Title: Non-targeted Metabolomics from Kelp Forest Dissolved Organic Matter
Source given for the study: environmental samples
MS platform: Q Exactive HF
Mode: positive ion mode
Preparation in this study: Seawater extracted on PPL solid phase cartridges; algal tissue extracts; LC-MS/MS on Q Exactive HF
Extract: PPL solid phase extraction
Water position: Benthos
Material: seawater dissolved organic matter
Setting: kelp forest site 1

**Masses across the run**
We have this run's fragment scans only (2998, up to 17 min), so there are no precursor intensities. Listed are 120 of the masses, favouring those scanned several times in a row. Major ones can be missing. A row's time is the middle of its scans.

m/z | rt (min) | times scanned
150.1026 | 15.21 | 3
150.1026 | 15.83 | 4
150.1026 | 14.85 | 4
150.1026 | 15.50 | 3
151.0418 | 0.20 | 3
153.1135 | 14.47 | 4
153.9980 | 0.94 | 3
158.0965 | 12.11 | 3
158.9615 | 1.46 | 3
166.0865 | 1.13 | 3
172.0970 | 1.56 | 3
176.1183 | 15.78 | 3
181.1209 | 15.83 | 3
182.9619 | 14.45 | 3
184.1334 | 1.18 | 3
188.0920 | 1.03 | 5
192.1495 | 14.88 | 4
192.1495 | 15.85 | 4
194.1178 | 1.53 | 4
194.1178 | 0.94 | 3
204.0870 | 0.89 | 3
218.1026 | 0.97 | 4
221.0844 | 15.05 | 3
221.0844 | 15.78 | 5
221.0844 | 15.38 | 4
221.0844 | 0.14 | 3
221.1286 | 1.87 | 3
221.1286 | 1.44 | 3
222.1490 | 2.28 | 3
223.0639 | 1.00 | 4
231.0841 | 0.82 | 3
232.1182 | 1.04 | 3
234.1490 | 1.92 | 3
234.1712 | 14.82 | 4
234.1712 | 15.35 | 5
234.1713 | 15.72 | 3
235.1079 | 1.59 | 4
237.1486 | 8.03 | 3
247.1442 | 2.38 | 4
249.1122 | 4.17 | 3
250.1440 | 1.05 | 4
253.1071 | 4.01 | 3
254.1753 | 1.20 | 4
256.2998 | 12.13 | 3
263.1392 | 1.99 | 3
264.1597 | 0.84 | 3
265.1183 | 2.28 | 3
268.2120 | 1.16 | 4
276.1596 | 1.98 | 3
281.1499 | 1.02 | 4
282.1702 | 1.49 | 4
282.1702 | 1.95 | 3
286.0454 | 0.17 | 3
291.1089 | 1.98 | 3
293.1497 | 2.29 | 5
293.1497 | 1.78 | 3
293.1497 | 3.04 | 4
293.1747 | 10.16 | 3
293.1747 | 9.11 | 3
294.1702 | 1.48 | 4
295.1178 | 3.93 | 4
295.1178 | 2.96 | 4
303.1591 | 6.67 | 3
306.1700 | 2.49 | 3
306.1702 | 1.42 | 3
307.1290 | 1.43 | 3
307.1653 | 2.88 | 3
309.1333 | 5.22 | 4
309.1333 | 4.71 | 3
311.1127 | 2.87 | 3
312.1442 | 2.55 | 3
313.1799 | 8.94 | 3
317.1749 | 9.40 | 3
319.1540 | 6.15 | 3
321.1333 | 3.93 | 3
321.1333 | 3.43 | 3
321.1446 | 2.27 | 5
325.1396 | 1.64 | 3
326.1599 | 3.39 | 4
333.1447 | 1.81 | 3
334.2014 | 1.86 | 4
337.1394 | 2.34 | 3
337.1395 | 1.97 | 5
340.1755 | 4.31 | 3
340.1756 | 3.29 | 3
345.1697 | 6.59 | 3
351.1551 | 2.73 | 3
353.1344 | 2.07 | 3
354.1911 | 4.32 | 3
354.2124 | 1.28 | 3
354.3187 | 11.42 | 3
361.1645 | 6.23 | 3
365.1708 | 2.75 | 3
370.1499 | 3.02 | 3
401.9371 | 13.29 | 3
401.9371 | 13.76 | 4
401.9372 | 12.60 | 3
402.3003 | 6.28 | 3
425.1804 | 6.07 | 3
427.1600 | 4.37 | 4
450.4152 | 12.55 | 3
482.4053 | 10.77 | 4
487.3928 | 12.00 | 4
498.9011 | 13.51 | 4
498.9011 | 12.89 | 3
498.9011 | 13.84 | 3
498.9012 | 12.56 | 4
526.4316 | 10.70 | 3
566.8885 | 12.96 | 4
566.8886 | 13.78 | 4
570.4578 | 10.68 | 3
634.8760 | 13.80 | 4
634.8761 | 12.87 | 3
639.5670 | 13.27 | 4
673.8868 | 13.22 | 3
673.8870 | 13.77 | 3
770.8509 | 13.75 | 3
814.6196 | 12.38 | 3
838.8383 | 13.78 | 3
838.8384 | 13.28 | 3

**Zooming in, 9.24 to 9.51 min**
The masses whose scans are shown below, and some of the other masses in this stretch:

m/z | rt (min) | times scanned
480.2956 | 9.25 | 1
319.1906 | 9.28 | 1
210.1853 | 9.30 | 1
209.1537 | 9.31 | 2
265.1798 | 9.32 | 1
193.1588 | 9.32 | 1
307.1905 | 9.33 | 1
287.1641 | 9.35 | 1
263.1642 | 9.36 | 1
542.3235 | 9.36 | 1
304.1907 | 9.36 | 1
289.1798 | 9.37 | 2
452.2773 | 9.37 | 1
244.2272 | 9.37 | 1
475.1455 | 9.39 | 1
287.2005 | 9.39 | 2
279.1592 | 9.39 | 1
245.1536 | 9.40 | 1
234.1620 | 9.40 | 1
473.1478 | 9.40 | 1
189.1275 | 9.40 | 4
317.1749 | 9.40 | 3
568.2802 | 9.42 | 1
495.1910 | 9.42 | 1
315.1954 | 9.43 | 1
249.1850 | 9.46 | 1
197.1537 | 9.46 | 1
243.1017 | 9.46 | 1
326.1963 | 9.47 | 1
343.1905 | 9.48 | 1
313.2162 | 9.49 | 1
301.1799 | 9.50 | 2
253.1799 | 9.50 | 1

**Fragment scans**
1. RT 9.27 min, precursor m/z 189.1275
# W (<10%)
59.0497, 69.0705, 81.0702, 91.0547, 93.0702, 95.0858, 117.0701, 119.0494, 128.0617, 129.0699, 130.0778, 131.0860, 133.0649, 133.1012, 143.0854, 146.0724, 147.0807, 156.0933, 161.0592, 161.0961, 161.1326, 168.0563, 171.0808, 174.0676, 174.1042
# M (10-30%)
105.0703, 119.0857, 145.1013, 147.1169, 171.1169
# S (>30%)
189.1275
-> The ion is C13H17O+. Estimated probability 1.00.
Fragment ions: m/z 59.0497 C3H7O+; m/z 69.0705 C5H9+; m/z 81.0702 C6H9+; m/z 91.0547 C7H7+; m/z 93.0702 C7H9+; m/z 95.0858 C7H11+; m/z 105.0703 C8H9+; m/z 117.0701 C9H9+; m/z 119.0494 C8H7O+; m/z 119.0857 C9H11+; m/z 129.0699 C10H9+; m/z 131.0860 C10H11+; m/z 133.0649 C9H9O+; m/z 133.1012 C10H13+; m/z 143.0854 C11H11+; m/z 145.1013 C11H13+; m/z 147.0807 C10H11O+; m/z 147.1169 C11H15+; m/z 156.0933 C12H12+•; m/z 161.0961 C11H13O+; m/z 161.1326 C12H17+; m/z 171.1169 C13H15+; m/z 174.1042 C12H14O+•; m/z 189.1275 C13H17O+ precursor

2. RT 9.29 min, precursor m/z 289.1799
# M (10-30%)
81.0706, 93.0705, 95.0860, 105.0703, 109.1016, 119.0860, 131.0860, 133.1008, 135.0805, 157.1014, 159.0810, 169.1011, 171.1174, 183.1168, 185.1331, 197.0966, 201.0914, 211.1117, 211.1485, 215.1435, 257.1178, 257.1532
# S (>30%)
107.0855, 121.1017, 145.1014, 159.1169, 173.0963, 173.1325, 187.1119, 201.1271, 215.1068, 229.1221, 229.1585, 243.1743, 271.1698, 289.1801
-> The ion is C18H25O3+. Estimated probability 0.99.
Fragment ions: m/z 81.0706 C6H9+; m/z 93.0705 C7H9+; m/z 95.0860 C7H11+; m/z 105.0703 C8H9+; m/z 107.0855 C8H11+; m/z 109.1016 C8H13+; m/z 119.0860 C9H11+; m/z 121.1017 C9H13+; m/z 131.0860 C10H11+; m/z 133.1008 C10H13+; m/z 135.0805 C9H11O+; m/z 145.1014 C11H13+; m/z 157.1014 C12H13+; m/z 159.0810 C11H11O+; m/z 159.1169 C12H15+; m/z 169.1011 C13H13+; m/z 171.1174 C13H15+; m/z 173.0963 C12H13O+; m/z 173.1325 C13H17+; m/z 183.1168 C14H15+; m/z 185.1331 C14H17+; m/z 187.1119 C13H15O+; m/z 201.0914 C13H13O2+; m/z 201.1271 C14H17O+; m/z 211.1117 C15H15O+; m/z 211.1485 C16H19+; m/z 215.1068 C14H15O2+; m/z 215.1435 C15H19O+; m/z 229.1221 C15H17O2+; m/z 229.1585 C16H21O+; m/z 243.1743 C17H23O+; m/z 271.1698 C18H23O2+; m/z 289.1801 C18H25O3+ precursor

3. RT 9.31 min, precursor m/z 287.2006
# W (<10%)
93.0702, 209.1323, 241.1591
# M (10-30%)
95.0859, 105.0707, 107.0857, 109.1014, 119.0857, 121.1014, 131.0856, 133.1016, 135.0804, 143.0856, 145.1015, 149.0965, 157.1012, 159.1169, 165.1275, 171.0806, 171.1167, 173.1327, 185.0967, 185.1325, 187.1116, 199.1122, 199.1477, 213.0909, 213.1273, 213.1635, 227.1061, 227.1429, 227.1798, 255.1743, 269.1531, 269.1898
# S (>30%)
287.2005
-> The ion is C19H27O2+. Estimated probability 1.00.
Fragment ions: m/z 93.0702 C7H9+; m/z 95.0859 C7H11+; m/z 105.0707 C8H9+; m/z 107.0857 C8H11+; m/z 109.1014 C8H13+; m/z 119.0857 C9H11+; m/z 121.1014 C9H13+; m/z 131.0856 C10H11+; m/z 133.1016 C10H13+; m/z 135.0804 C9H11O+; m/z 143.0856 C11H11+; m/z 145.1015 C11H13+; m/z 149.0965 C10H13O+; m/z 157.1012 C12H13+; m/z 159.1169 C12H15+; m/z 165.1275 C11H17O+; m/z 171.0806 C12H11O+; m/z 171.1167 C13H15+; m/z 173.1327 C13H17+; m/z 185.0967 C13H13O+; m/z 185.1325 C14H17+; m/z 187.1116 C13H15O+; m/z 199.1122 C14H15O+; m/z 199.1477 C15H19+; m/z 209.1323 C16H17+; m/z 213.1273 C15H17O+; m/z 213.1635 C16H21+; m/z 227.1429 C16H19O+; m/z 227.1798 C17H23+; m/z 241.1591 C17H21O+; m/z 255.1743 C18H23O+; m/z 269.1898 C19H25O+; m/z 287.2005 C19H27O2+ precursor

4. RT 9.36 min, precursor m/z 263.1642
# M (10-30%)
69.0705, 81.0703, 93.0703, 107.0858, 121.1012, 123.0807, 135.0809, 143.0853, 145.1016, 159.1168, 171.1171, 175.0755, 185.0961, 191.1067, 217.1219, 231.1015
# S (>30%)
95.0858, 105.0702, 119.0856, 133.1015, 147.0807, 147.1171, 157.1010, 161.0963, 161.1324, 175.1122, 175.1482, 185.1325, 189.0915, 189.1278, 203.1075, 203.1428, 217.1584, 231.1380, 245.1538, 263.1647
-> The ion is C16H23O3+. Estimated probability 1.00.
Fragment ions: m/z 69.0705 C5H9+; m/z 81.0703 C6H9+; m/z 93.0703 C7H9+; m/z 95.0858 C7H11+; m/z 105.0702 C8H9+; m/z 107.0858 C8H11+; m/z 119.0856 C9H11+; m/z 121.1012 C9H13+; m/z 123.0807 C8H11O+; m/z 133.1015 C10H13+; m/z 135.0809 C9H11O+; m/z 143.0853 C11H11+; m/z 145.1016 C11H13+; m/z 147.0807 C10H11O+; m/z 147.1171 C11H15+; m/z 157.1010 C12H13+; m/z 159.1168 C12H15+; m/z 161.0963 C11H13O+; m/z 161.1324 C12H17+; m/z 171.1171 C13H15+; m/z 175.0755 C11H11O2+; m/z 175.1122 C12H15O+; m/z 175.1482 C13H19+; m/z 185.0961 C13H13O+; m/z 185.1325 C14H17+; m/z 189.0915 C12H13O2+; m/z 189.1278 C13H17O+; m/z 191.1067 C12H15O2+; m/z 203.1075 C13H15O2+; m/z 203.1428 C14H19O+; m/z 217.1219 C14H17O2+; m/z 217.1584 C15H21O+; m/z 231.1380 C15H19O2+; m/z 245.1538 C16H21O2+; m/z 263.1647 C16H23O3+ precursor

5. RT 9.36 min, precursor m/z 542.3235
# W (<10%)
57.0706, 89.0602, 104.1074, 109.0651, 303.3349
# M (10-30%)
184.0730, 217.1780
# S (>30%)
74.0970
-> Likely the lipid LPC 20:5 (C28H48NO7P, [M+H]+). This scan alone may not settle the call. Estimated probability 0.74.
Fragment ions: m/z 57.0706 C4H9+; m/z 74.0970 C4H12N+; m/z 104.1074 C5H14NO+; m/z 109.0651 C7H9O+; m/z 184.0730 C5H15NO4P+

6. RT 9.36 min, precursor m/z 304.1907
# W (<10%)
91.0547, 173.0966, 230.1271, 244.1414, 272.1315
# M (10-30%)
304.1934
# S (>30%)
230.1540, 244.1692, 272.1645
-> The ion is C18H26NO3+. Estimated probability 0.99.
Fragment ions: m/z 91.0547 C7H7+; m/z 173.0966 C12H13O+; m/z 230.1540 C15H20NO+; m/z 244.1692 C16H22NO+; m/z 272.1645 C17H22NO2+; m/z 304.1934 C18H26NO3+ precursor

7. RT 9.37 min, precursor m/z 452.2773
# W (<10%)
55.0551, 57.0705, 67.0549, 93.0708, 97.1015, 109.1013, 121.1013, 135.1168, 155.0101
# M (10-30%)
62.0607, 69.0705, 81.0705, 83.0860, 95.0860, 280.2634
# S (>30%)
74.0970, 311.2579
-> Level 3: LPE 16:1 | C21H42NO7P | [M+H]+. Double-bond position and branching are not determined.
Fragment ions: m/z 55.0551 C4H7+; m/z 57.0705 C4H9+; m/z 62.0607 C2H8NO+; m/z 67.0549 C5H7+; m/z 69.0705 C5H9+; m/z 74.0970 C4H12N+; m/z 81.0705 C6H9+; m/z 83.0860 C6H11+; m/z 93.0708 C7H9+; m/z 95.0860 C7H11+; m/z 97.1015 C7H13+; m/z 109.1013 C8H13+; m/z 121.1013 C9H13+; m/z 135.1168 C10H15+; m/z 155.0101 C3H8O5P+; m/z 280.2634 C18H34NO+; m/z 311.2579 C19H35O3+

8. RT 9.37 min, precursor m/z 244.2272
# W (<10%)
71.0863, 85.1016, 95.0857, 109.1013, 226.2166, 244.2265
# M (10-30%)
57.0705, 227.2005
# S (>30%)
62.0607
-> N-lauroylethanolamine, CCCCCCCCCCCC(=O)NCCO or a close isomer (C14H29NO2, [M+H]+). Estimated probability 0.93. Class: Organonitrogen compounds.
Fragment ions: m/z 57.0705 C4H9+; m/z 62.0607 C2H8NO+; m/z 71.0863 C5H11+; m/z 85.1016 C6H13+; m/z 95.0857 C7H11+; m/z 109.1013 C8H13+; m/z 226.2166 C14H28NO+; m/z 227.2005 C14H27O2+; m/z 244.2265 C14H30NO2+ precursor

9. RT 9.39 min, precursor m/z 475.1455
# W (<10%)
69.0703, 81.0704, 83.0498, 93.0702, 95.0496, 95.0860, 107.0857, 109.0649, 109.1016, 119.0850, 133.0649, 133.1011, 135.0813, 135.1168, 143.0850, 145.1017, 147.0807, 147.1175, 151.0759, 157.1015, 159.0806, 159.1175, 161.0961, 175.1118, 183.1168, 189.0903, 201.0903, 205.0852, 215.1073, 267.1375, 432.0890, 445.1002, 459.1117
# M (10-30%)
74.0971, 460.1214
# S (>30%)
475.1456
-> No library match. Formula: undetermined. Fragments with one fitting formula: 161.0961 C11H13O+, 159.1175 C12H15+, 157.1015 C12H13+, 151.0759 C9H11O2+, 147.1175 C11H15+, 145.1017 C11H13+, 135.1168 C10H15+, 135.0813 C9H11O+, 133.1011 C10H13+, 109.1016 C8H13+, 109.0649 C7H9O+, 107.0857 C8H11+, 95.0860 C7H11+, 95.0496 C6H7O+, 93.0702 C7H9+, 83.0498 C5H7O+, 81.0704 C6H9+, 74.0971 C4H12N+, 69.0703 C5H9+.

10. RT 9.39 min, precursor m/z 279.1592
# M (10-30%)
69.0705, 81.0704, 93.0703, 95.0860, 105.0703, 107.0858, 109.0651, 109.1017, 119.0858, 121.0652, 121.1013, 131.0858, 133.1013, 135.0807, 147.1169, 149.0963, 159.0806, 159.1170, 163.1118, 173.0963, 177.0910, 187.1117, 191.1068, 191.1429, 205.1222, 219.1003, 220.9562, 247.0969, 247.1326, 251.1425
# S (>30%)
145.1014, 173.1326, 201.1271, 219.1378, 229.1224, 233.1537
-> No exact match. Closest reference: a known compound, CC(C(=O)O)=C1CCC2(C)CCC(=O)C(C)C2C1=O ([M+H]+ 265.1434), shifted by +14.0157 (+CH2). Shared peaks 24, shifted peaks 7. So [M+H]+ of C16H22O4. The formula is firmer than the structure.
Fragment ions: m/z 69.0705 C5H9+; m/z 81.0704 C6H9+; m/z 93.0703 C7H9+; m/z 95.0860 C7H11+; m/z 105.0703 C8H9+; m/z 107.0858 C8H11+; m/z 109.0651 C7H9O+; m/z 109.1017 C8H13+; m/z 119.0858 C9H11+; m/z 121.0652 C8H9O+; m/z 121.1013 C9H13+; m/z 131.0858 C10H11+; m/z 133.1013 C10H13+; m/z 135.0807 C9H11O+; m/z 145.1014 C11H13+; m/z 147.1169 C11H15+; m/z 149.0963 C10H13O+; m/z 159.0806 C11H11O+; m/z 159.1170 C12H15+; m/z 163.1118 C11H15O+; m/z 173.0963 C12H13O+; m/z 173.1326 C13H17+; m/z 177.0910 C11H13O2+; m/z 187.1117 C13H15O+; m/z 191.1068 C12H15O2+; m/z 191.1429 C13H19O+; m/z 201.1271 C14H17O+; m/z 205.1222 C13H17O2+; m/z 219.1378 C14H19O2+; m/z 229.1224 C15H17O2+; m/z 233.1537 C15H21O2+; m/z 247.1326 C15H19O3+

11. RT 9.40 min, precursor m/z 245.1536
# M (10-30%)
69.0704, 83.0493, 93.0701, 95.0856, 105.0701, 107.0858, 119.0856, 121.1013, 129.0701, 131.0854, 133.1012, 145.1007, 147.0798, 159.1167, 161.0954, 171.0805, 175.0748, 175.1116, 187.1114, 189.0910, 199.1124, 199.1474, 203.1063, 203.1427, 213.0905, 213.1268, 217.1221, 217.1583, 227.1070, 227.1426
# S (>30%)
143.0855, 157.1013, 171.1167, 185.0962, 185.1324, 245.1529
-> The ion is C16H21O2+. Estimated probability 1.00.
Fragment ions: m/z 69.0704 C5H9+; m/z 83.0493 C5H7O+; m/z 93.0701 C7H9+; m/z 95.0856 C7H11+; m/z 105.0701 C8H9+; m/z 107.0858 C8H11+; m/z 119.0856 C9H11+; m/z 121.1013 C9H13+; m/z 129.0701 C10H9+; m/z 131.0854 C10H11+; m/z 133.1012 C10H13+; m/z 143.0855 C11H11+; m/z 145.1007 C11H13+; m/z 147.0798 C10H11O+; m/z 157.1013 C12H13+; m/z 159.1167 C12H15+; m/z 171.0805 C12H11O+; m/z 171.1167 C13H15+; m/z 175.0748 C11H11O2+; m/z 175.1116 C12H15O+; m/z 185.0962 C13H13O+; m/z 185.1324 C14H17+; m/z 187.1114 C13H15O+; m/z 189.0910 C12H13O2+; m/z 199.1124 C14H15O+; m/z 203.1063 C13H15O2+; m/z 203.1427 C14H19O+; m/z 217.1221 C14H17O2+; m/z 217.1583 C15H21O+; m/z 227.1426 C16H19O+; m/z 245.1529 C16H21O2+ precursor

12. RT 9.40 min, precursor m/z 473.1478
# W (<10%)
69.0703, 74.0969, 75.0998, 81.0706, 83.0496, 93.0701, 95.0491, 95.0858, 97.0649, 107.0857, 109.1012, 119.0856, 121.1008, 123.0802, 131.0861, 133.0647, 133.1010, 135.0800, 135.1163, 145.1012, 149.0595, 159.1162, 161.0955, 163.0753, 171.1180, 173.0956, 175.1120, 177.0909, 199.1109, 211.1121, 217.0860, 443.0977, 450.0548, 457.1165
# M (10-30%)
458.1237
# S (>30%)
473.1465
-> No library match. Formula: undetermined. Fragments with one fitting formula: 145.1012 C11H13+, 133.0647 C9H9O+, 131.0861 C10H11+, 119.0856 C9H11+, 109.1012 C8H13+, 107.0857 C8H11+, 97.0649 C6H9O+, 95.0858 C7H11+, 95.0491 C6H7O+, 93.0701 C7H9+, 83.0496 C5H7O+, 74.0969 C4H12N+, 69.0703 C5H9+.

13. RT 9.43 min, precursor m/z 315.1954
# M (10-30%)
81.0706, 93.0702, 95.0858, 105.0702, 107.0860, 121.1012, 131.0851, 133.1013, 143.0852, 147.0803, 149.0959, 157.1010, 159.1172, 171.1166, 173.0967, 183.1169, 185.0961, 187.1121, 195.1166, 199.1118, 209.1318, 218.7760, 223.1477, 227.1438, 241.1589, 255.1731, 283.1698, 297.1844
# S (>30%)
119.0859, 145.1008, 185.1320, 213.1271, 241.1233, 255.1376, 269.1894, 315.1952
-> The ion is C20H27O3+. Estimated probability 0.99.
Fragment ions: m/z 81.0706 C6H9+; m/z 93.0702 C7H9+; m/z 95.0858 C7H11+; m/z 105.0702 C8H9+; m/z 107.0860 C8H11+; m/z 119.0859 C9H11+; m/z 121.1012 C9H13+; m/z 131.0851 C10H11+; m/z 133.1013 C10H13+; m/z 143.0852 C11H11+; m/z 145.1008 C11H13+; m/z 147.0803 C10H11O+; m/z 149.0959 C10H13O+; m/z 157.1010 C12H13+; m/z 159.1172 C12H15+; m/z 171.1166 C13H15+; m/z 173.0967 C12H13O+; m/z 183.1169 C14H15+; m/z 185.0961 C13H13O+; m/z 185.1320 C14H17+; m/z 187.1121 C13H15O+; m/z 195.1166 C15H15+; m/z 199.1118 C14H15O+; m/z 213.1271 C15H17O+; m/z 227.1438 C16H19O+; m/z 241.1233 C16H17O2+; m/z 241.1589 C17H21O+; m/z 255.1376 C17H19O2+; m/z 283.1698 C19H23O2+; m/z 315.1952 C20H27O3+ precursor

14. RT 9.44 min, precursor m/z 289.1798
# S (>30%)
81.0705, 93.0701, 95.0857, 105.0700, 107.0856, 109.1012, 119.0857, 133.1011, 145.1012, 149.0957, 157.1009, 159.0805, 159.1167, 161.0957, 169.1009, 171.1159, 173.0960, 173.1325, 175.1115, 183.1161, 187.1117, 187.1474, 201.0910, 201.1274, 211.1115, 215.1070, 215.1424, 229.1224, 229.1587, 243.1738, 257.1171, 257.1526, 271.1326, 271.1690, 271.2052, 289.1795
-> The ion is C18H25O3+. Estimated probability 0.98.
Fragment ions: m/z 81.0705 C6H9+; m/z 93.0701 C7H9+; m/z 95.0857 C7H11+; m/z 105.0700 C8H9+; m/z 107.0856 C8H11+; m/z 109.1012 C8H13+; m/z 119.0857 C9H11+; m/z 133.1011 C10H13+; m/z 145.1012 C11H13+; m/z 149.0957 C10H13O+; m/z 157.1009 C12H13+; m/z 159.0805 C11H11O+; m/z 159.1167 C12H15+; m/z 161.0957 C11H13O+; m/z 169.1009 C13H13+; m/z 173.0960 C12H13O+; m/z 173.1325 C13H17+; m/z 175.1115 C12H15O+; m/z 187.1117 C13H15O+; m/z 201.0910 C13H13O2+; m/z 201.1274 C14H17O+; m/z 211.1115 C15H15O+; m/z 215.1070 C14H15O2+; m/z 229.1224 C15H17O2+; m/z 229.1587 C16H21O+; m/z 271.1690 C18H23O2+; m/z 289.1795 C18H25O3+ precursor

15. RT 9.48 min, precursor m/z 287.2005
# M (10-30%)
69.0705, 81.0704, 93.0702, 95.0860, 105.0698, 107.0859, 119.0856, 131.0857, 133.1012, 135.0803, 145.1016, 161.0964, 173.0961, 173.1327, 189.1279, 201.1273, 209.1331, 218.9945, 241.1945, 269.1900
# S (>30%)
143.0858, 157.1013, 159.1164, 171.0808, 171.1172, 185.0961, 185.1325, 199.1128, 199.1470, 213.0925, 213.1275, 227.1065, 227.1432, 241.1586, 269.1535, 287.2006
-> The ion is C19H27O2+. Estimated probability 1.00.
Fragment ions: m/z 69.0705 C5H9+; m/z 81.0704 C6H9+; m/z 93.0702 C7H9+; m/z 95.0860 C7H11+; m/z 105.0698 C8H9+; m/z 107.0859 C8H11+; m/z 119.0856 C9H11+; m/z 131.0857 C10H11+; m/z 133.1012 C10H13+; m/z 135.0803 C9H11O+; m/z 143.0858 C11H11+; m/z 145.1016 C11H13+; m/z 157.1013 C12H13+; m/z 159.1164 C12H15+; m/z 161.0964 C11H13O+; m/z 171.0808 C12H11O+; m/z 171.1172 C13H15+; m/z 173.0961 C12H13O+; m/z 173.1327 C13H17+; m/z 185.0961 C13H13O+; m/z 185.1325 C14H17+; m/z 189.1279 C13H17O+; m/z 199.1128 C14H15O+; m/z 201.1273 C14H17O+; m/z 209.1331 C16H17+; m/z 213.1275 C15H17O+; m/z 227.1432 C16H19O+; m/z 241.1586 C17H21O+; m/z 269.1900 C19H25O+; m/z 287.2006 C19H27O2+ precursor

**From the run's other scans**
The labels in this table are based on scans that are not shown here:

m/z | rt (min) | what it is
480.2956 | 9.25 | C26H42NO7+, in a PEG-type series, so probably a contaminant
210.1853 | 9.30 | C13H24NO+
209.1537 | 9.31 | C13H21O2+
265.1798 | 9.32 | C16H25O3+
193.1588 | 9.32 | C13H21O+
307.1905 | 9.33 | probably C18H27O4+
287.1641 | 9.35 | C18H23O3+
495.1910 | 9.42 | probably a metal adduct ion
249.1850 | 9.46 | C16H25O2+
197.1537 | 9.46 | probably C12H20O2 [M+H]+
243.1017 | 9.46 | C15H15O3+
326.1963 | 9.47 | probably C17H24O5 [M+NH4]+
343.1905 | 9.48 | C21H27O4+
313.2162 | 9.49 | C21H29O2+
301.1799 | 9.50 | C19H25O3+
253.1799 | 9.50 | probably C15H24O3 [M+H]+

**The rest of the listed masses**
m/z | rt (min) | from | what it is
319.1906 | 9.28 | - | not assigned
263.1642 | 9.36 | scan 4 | C16H23O3+
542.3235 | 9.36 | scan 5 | likely LPC 20:5, C28H48NO7P [M+H]+
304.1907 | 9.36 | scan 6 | C18H26NO3+
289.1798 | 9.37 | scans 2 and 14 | C18H25O3+
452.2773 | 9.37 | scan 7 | LPE 16:1, C21H42NO7P [M+H]+
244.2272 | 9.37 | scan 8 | N-lauroylethanolamine or an isomer, C14H29NO2 [M+H]+
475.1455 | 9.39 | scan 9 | not assigned
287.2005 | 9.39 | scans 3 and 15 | C19H27O2+
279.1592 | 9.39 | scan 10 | probably C16H22O4 [M+H]+
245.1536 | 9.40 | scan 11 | C16H21O2+
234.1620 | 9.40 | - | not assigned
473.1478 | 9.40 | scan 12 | not assigned
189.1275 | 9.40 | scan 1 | C13H17O+
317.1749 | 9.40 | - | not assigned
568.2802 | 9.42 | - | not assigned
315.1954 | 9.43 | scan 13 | C20H27O3+